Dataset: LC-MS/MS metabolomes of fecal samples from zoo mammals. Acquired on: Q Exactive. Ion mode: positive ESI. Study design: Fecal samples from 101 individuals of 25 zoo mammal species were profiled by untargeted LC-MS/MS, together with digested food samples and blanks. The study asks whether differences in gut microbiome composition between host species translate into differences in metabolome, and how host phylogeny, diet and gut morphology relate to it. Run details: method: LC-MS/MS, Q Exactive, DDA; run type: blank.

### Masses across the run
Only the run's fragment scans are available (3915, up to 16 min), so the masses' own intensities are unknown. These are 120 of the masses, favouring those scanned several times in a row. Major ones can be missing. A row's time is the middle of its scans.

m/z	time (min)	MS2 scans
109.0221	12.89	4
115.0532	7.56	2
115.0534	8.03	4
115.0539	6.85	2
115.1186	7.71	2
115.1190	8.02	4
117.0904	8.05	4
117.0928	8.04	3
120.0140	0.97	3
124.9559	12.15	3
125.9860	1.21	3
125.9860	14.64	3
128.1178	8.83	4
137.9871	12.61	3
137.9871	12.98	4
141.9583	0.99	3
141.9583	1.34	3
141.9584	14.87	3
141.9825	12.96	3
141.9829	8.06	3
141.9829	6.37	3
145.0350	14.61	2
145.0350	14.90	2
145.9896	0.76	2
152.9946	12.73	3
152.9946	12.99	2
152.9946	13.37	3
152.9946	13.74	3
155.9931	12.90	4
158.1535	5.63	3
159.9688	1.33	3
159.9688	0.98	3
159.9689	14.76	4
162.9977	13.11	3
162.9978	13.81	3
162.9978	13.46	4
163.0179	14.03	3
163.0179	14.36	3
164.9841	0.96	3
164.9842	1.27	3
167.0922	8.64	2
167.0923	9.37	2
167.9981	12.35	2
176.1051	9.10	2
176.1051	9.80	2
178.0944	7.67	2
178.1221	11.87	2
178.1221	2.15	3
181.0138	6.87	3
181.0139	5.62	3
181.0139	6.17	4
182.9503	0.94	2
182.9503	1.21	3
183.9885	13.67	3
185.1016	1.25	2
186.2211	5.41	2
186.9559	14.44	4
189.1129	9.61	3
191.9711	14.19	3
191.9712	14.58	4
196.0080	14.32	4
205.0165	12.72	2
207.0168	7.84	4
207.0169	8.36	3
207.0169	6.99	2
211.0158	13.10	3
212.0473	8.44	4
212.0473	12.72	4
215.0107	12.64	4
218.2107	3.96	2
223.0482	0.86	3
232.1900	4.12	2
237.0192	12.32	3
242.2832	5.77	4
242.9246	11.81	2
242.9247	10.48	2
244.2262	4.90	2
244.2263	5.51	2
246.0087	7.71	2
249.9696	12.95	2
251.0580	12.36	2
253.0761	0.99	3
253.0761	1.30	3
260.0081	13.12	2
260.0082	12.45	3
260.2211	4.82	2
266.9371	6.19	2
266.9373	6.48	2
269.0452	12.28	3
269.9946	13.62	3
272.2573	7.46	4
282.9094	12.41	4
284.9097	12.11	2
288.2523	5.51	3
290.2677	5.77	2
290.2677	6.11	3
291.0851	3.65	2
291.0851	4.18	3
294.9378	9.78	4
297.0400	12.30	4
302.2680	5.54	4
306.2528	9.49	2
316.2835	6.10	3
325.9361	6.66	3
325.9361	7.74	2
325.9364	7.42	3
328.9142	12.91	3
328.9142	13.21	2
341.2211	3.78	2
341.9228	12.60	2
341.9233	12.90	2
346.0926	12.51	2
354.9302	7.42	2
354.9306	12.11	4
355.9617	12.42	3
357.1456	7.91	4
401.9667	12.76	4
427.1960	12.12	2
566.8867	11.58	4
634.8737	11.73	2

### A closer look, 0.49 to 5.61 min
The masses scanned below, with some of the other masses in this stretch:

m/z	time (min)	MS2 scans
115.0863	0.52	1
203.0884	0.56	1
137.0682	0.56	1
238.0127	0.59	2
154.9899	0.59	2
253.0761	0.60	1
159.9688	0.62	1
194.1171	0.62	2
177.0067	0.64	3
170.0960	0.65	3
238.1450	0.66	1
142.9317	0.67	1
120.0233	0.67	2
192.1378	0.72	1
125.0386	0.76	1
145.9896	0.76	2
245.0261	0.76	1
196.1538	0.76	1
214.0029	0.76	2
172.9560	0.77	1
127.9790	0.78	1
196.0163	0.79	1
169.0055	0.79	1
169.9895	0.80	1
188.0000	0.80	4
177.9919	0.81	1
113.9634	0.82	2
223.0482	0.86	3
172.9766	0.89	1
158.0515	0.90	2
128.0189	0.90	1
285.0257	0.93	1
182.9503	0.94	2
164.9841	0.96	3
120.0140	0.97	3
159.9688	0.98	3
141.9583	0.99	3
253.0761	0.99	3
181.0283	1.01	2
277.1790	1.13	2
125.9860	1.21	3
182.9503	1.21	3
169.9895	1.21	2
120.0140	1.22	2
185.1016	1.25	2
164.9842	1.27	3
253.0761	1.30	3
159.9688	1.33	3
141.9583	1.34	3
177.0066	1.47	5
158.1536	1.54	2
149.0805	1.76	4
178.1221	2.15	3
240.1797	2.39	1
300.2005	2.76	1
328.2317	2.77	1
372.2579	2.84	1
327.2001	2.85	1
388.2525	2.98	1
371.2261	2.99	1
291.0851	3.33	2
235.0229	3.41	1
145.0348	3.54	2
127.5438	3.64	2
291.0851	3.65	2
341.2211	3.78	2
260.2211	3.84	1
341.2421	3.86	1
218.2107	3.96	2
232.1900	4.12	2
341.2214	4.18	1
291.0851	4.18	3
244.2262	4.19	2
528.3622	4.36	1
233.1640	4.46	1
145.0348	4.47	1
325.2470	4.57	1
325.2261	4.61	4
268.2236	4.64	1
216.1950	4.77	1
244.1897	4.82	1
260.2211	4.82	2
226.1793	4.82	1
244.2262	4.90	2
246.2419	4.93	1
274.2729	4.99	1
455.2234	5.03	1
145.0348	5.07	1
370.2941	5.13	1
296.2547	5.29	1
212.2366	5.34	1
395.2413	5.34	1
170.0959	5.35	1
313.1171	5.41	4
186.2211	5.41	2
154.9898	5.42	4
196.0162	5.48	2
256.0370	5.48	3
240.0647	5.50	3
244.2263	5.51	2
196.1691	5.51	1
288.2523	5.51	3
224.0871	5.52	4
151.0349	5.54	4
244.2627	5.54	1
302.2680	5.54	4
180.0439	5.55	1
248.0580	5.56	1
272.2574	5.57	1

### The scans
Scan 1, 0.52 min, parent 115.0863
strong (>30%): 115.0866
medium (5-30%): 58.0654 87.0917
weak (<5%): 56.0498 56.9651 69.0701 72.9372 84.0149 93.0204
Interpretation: [M+H]+ of C5H10N2O; best candidate, uncertain: 1,3-Dimethyl-2-imidazolidinone, CN1CCN(C)C1=O. (p = 0.67).
Candidates for C5H10N2O [M+H]+, with the chance of each:
  0.67 1,3-Dimethyl-2-imidazolidinone, CN1CCN(C)C1=O
  0.07 1-methylpiperazin-2-one, CN1CCNCC1=O
  0.26 not listed
Assigned peaks:
  56.0498: C3H6N+ loss of C2H5NO
  58.0654: C3H8N+ loss of C2H3NO
  87.0917: C4H11N2+ loss of CO
  115.0866: C5H11N2O+ (precursor)

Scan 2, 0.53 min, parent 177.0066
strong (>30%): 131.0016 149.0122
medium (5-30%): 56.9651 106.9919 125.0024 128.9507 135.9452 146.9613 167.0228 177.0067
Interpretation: Likely metal adduct ion. (p = 0.84)

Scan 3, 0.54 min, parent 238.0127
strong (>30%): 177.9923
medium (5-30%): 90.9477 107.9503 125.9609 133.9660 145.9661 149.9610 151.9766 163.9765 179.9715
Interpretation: Likely inorganic or metal-containing ion. (p = 0.80)

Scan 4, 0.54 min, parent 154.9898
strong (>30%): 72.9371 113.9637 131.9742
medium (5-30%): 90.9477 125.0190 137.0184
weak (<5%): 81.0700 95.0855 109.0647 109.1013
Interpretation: Likely inorganic or metal-containing ion. (p = 0.80)

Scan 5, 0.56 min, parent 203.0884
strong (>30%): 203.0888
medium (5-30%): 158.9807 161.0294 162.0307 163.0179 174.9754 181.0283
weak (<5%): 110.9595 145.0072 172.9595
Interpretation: Composition C7H16NaO5+; not identified further. This ion alone may not settle the call.

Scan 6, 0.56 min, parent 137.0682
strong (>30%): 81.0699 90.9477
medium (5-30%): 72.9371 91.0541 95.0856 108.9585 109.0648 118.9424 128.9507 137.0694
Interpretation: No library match. No confident formula.

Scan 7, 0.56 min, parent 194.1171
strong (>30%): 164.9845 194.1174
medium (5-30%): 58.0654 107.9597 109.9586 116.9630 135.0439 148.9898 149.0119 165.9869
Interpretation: Best ion formula, uncertain: C11H16NO2+. Much of the strong signal is not assigned to this ion.

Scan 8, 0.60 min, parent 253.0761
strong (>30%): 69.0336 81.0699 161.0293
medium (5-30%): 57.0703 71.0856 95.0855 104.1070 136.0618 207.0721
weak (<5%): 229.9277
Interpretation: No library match. No confident formula. Low-mass fragments fit 69.0336 C4H5O+, 57.0703 C4H9+.

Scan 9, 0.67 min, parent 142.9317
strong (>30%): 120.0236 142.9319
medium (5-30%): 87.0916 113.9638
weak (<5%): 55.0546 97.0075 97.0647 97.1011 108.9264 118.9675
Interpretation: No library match. No confident formula.

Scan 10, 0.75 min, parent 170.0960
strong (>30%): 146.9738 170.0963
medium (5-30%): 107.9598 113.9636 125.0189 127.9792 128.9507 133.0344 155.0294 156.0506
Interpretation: Best ion formula, uncertain: C12H12N+. A better scan would help confirm this. Much of the strong signal is not assigned to this ion.

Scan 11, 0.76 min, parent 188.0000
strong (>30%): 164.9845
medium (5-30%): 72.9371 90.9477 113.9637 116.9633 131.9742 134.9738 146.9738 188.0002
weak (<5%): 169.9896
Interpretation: Likely inorganic or metal-containing ion. (p = 0.80)

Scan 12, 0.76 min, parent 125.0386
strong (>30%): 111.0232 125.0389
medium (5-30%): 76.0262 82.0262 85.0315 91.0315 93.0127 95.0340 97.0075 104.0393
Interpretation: Likely metal adduct ion. (p = 0.57)

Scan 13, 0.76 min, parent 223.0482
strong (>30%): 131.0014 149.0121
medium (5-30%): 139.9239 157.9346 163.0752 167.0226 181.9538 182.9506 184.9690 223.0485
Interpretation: Likely metal adduct ion. (p = 0.50)

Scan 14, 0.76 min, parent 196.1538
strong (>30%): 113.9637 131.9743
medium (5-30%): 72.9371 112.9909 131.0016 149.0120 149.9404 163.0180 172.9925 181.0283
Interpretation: Best ion formula, uncertain: C8H22NO4+. This spectrum alone may not be enough to confirm it. Much of the strong signal is not assigned to this ion.

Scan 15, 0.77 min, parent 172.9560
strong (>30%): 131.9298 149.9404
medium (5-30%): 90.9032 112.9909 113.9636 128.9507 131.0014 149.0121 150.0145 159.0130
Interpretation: Likely inorganic or metal-containing ion. (p = 0.80)

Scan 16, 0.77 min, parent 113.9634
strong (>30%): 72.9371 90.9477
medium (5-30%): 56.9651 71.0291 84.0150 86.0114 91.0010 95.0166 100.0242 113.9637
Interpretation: Reads as iron adduct ion (FeC2H4NO+). (p = 0.97)

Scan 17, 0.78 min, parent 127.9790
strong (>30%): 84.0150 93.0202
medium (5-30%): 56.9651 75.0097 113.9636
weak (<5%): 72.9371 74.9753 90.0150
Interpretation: Reads as iron adduct ion (FeC3H6NO+). A better scan would help confirm this. (p = 0.95)

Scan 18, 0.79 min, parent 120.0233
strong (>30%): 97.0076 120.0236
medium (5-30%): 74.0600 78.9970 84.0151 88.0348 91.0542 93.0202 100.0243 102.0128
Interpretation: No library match. No confident formula. Mass differences fit H2O to 102.0128.

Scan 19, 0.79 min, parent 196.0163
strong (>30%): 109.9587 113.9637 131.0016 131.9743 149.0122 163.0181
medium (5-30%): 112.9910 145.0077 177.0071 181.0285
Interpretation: Likely inorganic or metal-containing ion. (p = 0.80)

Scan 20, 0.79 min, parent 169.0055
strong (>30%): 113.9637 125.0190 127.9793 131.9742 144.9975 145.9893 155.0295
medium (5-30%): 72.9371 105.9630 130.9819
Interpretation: Reads as iron adduct ion (FeC5H9N2O+). (p = 0.97)

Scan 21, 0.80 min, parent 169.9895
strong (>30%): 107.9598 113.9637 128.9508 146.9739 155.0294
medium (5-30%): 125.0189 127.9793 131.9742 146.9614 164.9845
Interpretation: Likely inorganic or metal-containing ion. (p = 0.80)

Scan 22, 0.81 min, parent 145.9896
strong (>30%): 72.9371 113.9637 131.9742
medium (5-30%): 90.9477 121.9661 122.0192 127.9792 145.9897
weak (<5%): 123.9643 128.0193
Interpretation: Likely inorganic or metal-containing ion. (p = 0.80)

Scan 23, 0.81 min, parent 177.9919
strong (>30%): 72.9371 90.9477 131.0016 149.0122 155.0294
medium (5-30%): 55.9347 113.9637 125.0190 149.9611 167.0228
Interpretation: Likely inorganic or metal-containing ion. (p = 0.65)

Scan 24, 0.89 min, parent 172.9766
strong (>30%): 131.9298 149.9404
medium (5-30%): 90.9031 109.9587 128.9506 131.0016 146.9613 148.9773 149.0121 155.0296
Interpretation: Likely inorganic or metal-containing ion. (p = 0.80)

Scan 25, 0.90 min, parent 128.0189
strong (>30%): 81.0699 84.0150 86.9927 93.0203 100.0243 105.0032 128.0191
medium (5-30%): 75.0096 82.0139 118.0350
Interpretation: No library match. No confident formula. Mass differences fit CO to 100.0243, CH2O2 to 82.0139.

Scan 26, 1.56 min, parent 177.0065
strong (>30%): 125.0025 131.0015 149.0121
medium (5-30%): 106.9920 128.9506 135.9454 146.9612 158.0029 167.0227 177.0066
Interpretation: Reads as calcium adduct ion (CaC5H8NO2Na+). (p = 0.93)

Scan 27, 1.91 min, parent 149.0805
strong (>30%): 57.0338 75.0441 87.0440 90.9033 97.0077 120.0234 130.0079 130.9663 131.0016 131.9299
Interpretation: Composition C6H13O4+; not identified further. Much of the strong signal is not assigned to this ion.

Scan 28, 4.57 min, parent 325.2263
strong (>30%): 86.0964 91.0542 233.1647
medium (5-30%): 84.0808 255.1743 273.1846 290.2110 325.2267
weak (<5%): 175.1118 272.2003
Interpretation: [M]+ of C21H29N2O. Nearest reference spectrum Denatonium, c1(C)cccc(C)c1NC(=O)C[N+](CC)(CC)Cc1ccccc1; the fit is partial, so an isomer is as likely.
Assigned peaks:
  84.0808: C5H10N+
  86.0964: C5H12N+
  91.0542: C7H7+
  233.1647: C14H21N2O+ loss of C7H8
  325.2267: C21H29N2O+ (precursor)

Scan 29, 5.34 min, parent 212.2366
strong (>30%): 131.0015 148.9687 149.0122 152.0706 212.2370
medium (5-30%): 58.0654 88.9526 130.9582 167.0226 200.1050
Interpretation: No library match. No confident formula. Low-mass fragments fit 58.0654 C3H8N+.

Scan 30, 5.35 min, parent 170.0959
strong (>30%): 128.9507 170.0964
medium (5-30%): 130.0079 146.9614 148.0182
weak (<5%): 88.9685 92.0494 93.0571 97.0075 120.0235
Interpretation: Best ion formula, uncertain: C12H12N+.

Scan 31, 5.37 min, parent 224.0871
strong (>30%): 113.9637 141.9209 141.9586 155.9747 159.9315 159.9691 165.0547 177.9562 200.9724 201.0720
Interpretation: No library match. No confident formula.

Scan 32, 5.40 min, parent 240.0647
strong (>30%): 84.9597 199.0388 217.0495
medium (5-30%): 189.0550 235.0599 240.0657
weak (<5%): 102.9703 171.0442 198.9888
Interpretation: Reads as calcium adduct ion (CaC8H14N3O3+). (p = 0.84)

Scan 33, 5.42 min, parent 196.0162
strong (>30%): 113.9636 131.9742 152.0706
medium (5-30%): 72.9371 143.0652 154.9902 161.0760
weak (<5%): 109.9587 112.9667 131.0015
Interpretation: Reads as iron adduct ion (FeC6H10N3O+). (p = 0.86)

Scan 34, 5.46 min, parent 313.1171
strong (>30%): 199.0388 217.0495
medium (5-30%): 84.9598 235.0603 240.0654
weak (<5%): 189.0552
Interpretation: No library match. Candidate ion formulas, none certain: C17H17N2O4+, score 0.84. If right, neutral C17H16N2O4, [M+H]+. Under C17H17N2O4+: assigned product ions: 240.0654 C14H10NO3+, 217.0495 C12H9O4+, 199.0388 C12H7O3+.

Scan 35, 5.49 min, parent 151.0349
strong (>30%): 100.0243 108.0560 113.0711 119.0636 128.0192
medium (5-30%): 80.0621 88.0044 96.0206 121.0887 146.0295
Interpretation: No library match. No confident formula.

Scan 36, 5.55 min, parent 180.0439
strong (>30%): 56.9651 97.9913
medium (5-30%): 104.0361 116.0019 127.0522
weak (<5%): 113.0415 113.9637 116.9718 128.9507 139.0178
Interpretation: Reads as calcium adduct ion (CaC6H10N3O+). (p = 0.94)

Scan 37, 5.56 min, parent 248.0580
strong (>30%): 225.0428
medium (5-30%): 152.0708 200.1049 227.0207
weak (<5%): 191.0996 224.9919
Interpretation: Likely siloxane background ion. (p = 0.95)

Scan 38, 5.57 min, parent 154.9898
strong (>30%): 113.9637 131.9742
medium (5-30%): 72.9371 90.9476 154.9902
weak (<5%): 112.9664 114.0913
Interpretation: Likely inorganic or metal-containing ion. (p = 0.80)

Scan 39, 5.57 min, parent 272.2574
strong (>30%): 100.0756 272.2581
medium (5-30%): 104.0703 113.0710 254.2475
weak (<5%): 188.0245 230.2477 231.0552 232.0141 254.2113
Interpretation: Ion C16H34NO2+, likely [M+H]+ of C16H33NO2; structure open. (p = 0.85).
Assigned peaks:
  100.0756: C5H10NO+
  104.0703: C4H10NO2+
  230.2477: C14H32NO+ loss of C2H2O
  254.2475: C16H32NO+ loss of H2O
  272.2581: C16H34NO2+ (precursor)

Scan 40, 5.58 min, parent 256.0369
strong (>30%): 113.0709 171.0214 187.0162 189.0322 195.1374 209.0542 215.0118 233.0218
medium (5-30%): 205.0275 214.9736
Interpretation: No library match. No confident formula. Low-mass fragments fit 113.0709 C5H9N2O+.

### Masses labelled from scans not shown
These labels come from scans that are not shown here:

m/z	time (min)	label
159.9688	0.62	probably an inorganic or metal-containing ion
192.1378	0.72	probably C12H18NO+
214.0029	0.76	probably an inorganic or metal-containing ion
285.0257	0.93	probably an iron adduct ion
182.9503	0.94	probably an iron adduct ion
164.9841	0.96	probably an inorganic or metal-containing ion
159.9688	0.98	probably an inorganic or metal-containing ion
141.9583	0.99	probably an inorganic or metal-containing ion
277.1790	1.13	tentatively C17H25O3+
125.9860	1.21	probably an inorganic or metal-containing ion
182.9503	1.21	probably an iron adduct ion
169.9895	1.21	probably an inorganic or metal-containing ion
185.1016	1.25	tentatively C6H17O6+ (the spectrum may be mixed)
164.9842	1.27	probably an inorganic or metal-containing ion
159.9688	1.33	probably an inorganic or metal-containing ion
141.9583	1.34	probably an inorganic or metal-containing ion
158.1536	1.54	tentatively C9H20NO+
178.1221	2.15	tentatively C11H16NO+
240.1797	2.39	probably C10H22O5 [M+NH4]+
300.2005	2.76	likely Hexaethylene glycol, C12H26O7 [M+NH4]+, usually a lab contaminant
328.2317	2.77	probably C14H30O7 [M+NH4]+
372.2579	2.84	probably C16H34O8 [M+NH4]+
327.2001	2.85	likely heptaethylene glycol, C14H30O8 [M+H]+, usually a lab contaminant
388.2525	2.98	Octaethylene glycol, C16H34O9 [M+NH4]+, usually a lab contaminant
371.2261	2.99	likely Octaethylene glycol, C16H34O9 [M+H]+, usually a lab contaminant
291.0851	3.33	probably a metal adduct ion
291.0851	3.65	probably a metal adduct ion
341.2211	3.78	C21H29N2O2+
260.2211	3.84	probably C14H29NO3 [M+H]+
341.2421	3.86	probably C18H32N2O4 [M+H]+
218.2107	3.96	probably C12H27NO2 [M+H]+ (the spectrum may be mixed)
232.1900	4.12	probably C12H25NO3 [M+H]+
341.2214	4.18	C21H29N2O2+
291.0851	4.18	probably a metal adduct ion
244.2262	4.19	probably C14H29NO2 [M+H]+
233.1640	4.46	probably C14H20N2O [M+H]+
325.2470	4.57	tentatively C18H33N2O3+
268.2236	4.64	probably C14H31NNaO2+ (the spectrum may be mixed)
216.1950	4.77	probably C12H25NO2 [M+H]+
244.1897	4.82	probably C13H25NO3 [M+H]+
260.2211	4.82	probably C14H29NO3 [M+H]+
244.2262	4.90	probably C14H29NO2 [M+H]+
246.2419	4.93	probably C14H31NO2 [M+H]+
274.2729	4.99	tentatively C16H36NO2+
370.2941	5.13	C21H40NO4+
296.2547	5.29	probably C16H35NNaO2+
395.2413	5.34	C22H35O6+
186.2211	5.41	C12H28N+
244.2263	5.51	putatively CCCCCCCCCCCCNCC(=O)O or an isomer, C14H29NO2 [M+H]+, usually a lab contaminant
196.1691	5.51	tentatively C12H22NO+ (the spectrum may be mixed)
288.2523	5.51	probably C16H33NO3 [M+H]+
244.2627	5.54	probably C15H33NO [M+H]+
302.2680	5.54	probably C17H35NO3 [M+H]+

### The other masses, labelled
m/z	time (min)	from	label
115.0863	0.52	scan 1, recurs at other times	tentatively 1,3-Dimethyl-2-imidazolidinone, C5H10N2O [M+H]+ (perhaps background, or a peak's tail)
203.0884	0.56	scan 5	probably C7H16NaO5+
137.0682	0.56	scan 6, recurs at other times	unknown (perhaps background, or a peak's tail)
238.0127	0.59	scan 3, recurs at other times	probably an inorganic or metal-containing ion (perhaps background, or a peak's tail)
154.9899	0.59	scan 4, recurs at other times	probably an inorganic or metal-containing ion (perhaps background, or a peak's tail)
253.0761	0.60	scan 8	unknown
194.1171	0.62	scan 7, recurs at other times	tentatively C11H16NO2+ (the spectrum may be mixed) (perhaps background, or a peak's tail)
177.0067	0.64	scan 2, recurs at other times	probably a metal adduct ion (perhaps background, or a peak's tail)
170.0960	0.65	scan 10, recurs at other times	tentatively C12H12N+ (the spectrum may be mixed) (perhaps background, or a peak's tail)
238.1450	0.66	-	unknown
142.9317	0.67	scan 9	unknown
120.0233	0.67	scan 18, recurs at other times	unknown (perhaps background, or a peak's tail)
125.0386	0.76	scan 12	probably a metal adduct ion
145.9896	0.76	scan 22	probably an inorganic or metal-containing ion
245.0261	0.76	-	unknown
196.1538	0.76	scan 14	tentatively C8H22NO4+ (the spectrum may be mixed)
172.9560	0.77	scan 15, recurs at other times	probably an inorganic or metal-containing ion (perhaps background, or a peak's tail)
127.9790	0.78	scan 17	probably an iron adduct ion
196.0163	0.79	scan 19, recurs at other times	probably an inorganic or metal-containing ion (perhaps background, or a peak's tail)
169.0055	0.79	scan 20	probably an iron adduct ion
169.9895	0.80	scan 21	probably an inorganic or metal-containing ion
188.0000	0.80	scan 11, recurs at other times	probably an inorganic or metal-containing ion (perhaps background, or a peak's tail)
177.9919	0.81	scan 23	probably an inorganic or metal-containing ion
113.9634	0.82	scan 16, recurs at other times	probably an iron adduct ion (perhaps background, or a peak's tail)
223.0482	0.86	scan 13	probably a metal adduct ion
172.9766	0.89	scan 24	probably an inorganic or metal-containing ion
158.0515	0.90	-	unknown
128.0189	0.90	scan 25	unknown
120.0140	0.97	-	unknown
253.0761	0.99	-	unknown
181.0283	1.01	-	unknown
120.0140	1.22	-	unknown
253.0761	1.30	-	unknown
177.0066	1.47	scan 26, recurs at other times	probably a calcium adduct ion (perhaps background, or a peak's tail)
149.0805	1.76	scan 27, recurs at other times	probably C6H13O4+ (the spectrum may be mixed) (perhaps background, or a peak's tail)
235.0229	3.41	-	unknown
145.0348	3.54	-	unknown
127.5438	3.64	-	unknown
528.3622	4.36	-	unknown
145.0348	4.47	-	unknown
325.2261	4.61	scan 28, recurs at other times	tentatively Denatonium or an isomer, C21H29N2O [M]+, usually a lab contaminant (perhaps background, or a peak's tail)
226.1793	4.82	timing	probably [M+H-H2O]+ of the molecule that gives 244.1897 (C13H25NO3)
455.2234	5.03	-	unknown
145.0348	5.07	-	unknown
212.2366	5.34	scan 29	unknown
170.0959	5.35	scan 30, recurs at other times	tentatively C12H12N+ (perhaps background, or a peak's tail)
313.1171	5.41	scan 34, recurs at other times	unknown (perhaps background, or a peak's tail)
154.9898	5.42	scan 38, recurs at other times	probably an inorganic or metal-containing ion (perhaps background, or a peak's tail)
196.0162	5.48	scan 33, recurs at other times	probably an iron adduct ion (perhaps background, or a peak's tail)
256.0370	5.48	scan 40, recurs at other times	unknown (perhaps background, or a peak's tail)
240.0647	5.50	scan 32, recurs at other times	probably a calcium adduct ion (perhaps background, or a peak's tail)
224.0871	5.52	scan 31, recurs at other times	unknown (perhaps background, or a peak's tail)
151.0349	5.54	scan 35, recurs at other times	unknown (perhaps background, or a peak's tail)
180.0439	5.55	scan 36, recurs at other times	probably a calcium adduct ion (perhaps background, or a peak's tail)
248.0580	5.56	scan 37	probably a siloxane background ion
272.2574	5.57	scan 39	probably C16H33NO2 [M+H]+

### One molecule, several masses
- At 4.82 min, 2 masses probably come from one molecule, C13H25NO3: 244.1897 [M+H]+ and 226.1793 [M+H-H2O]+.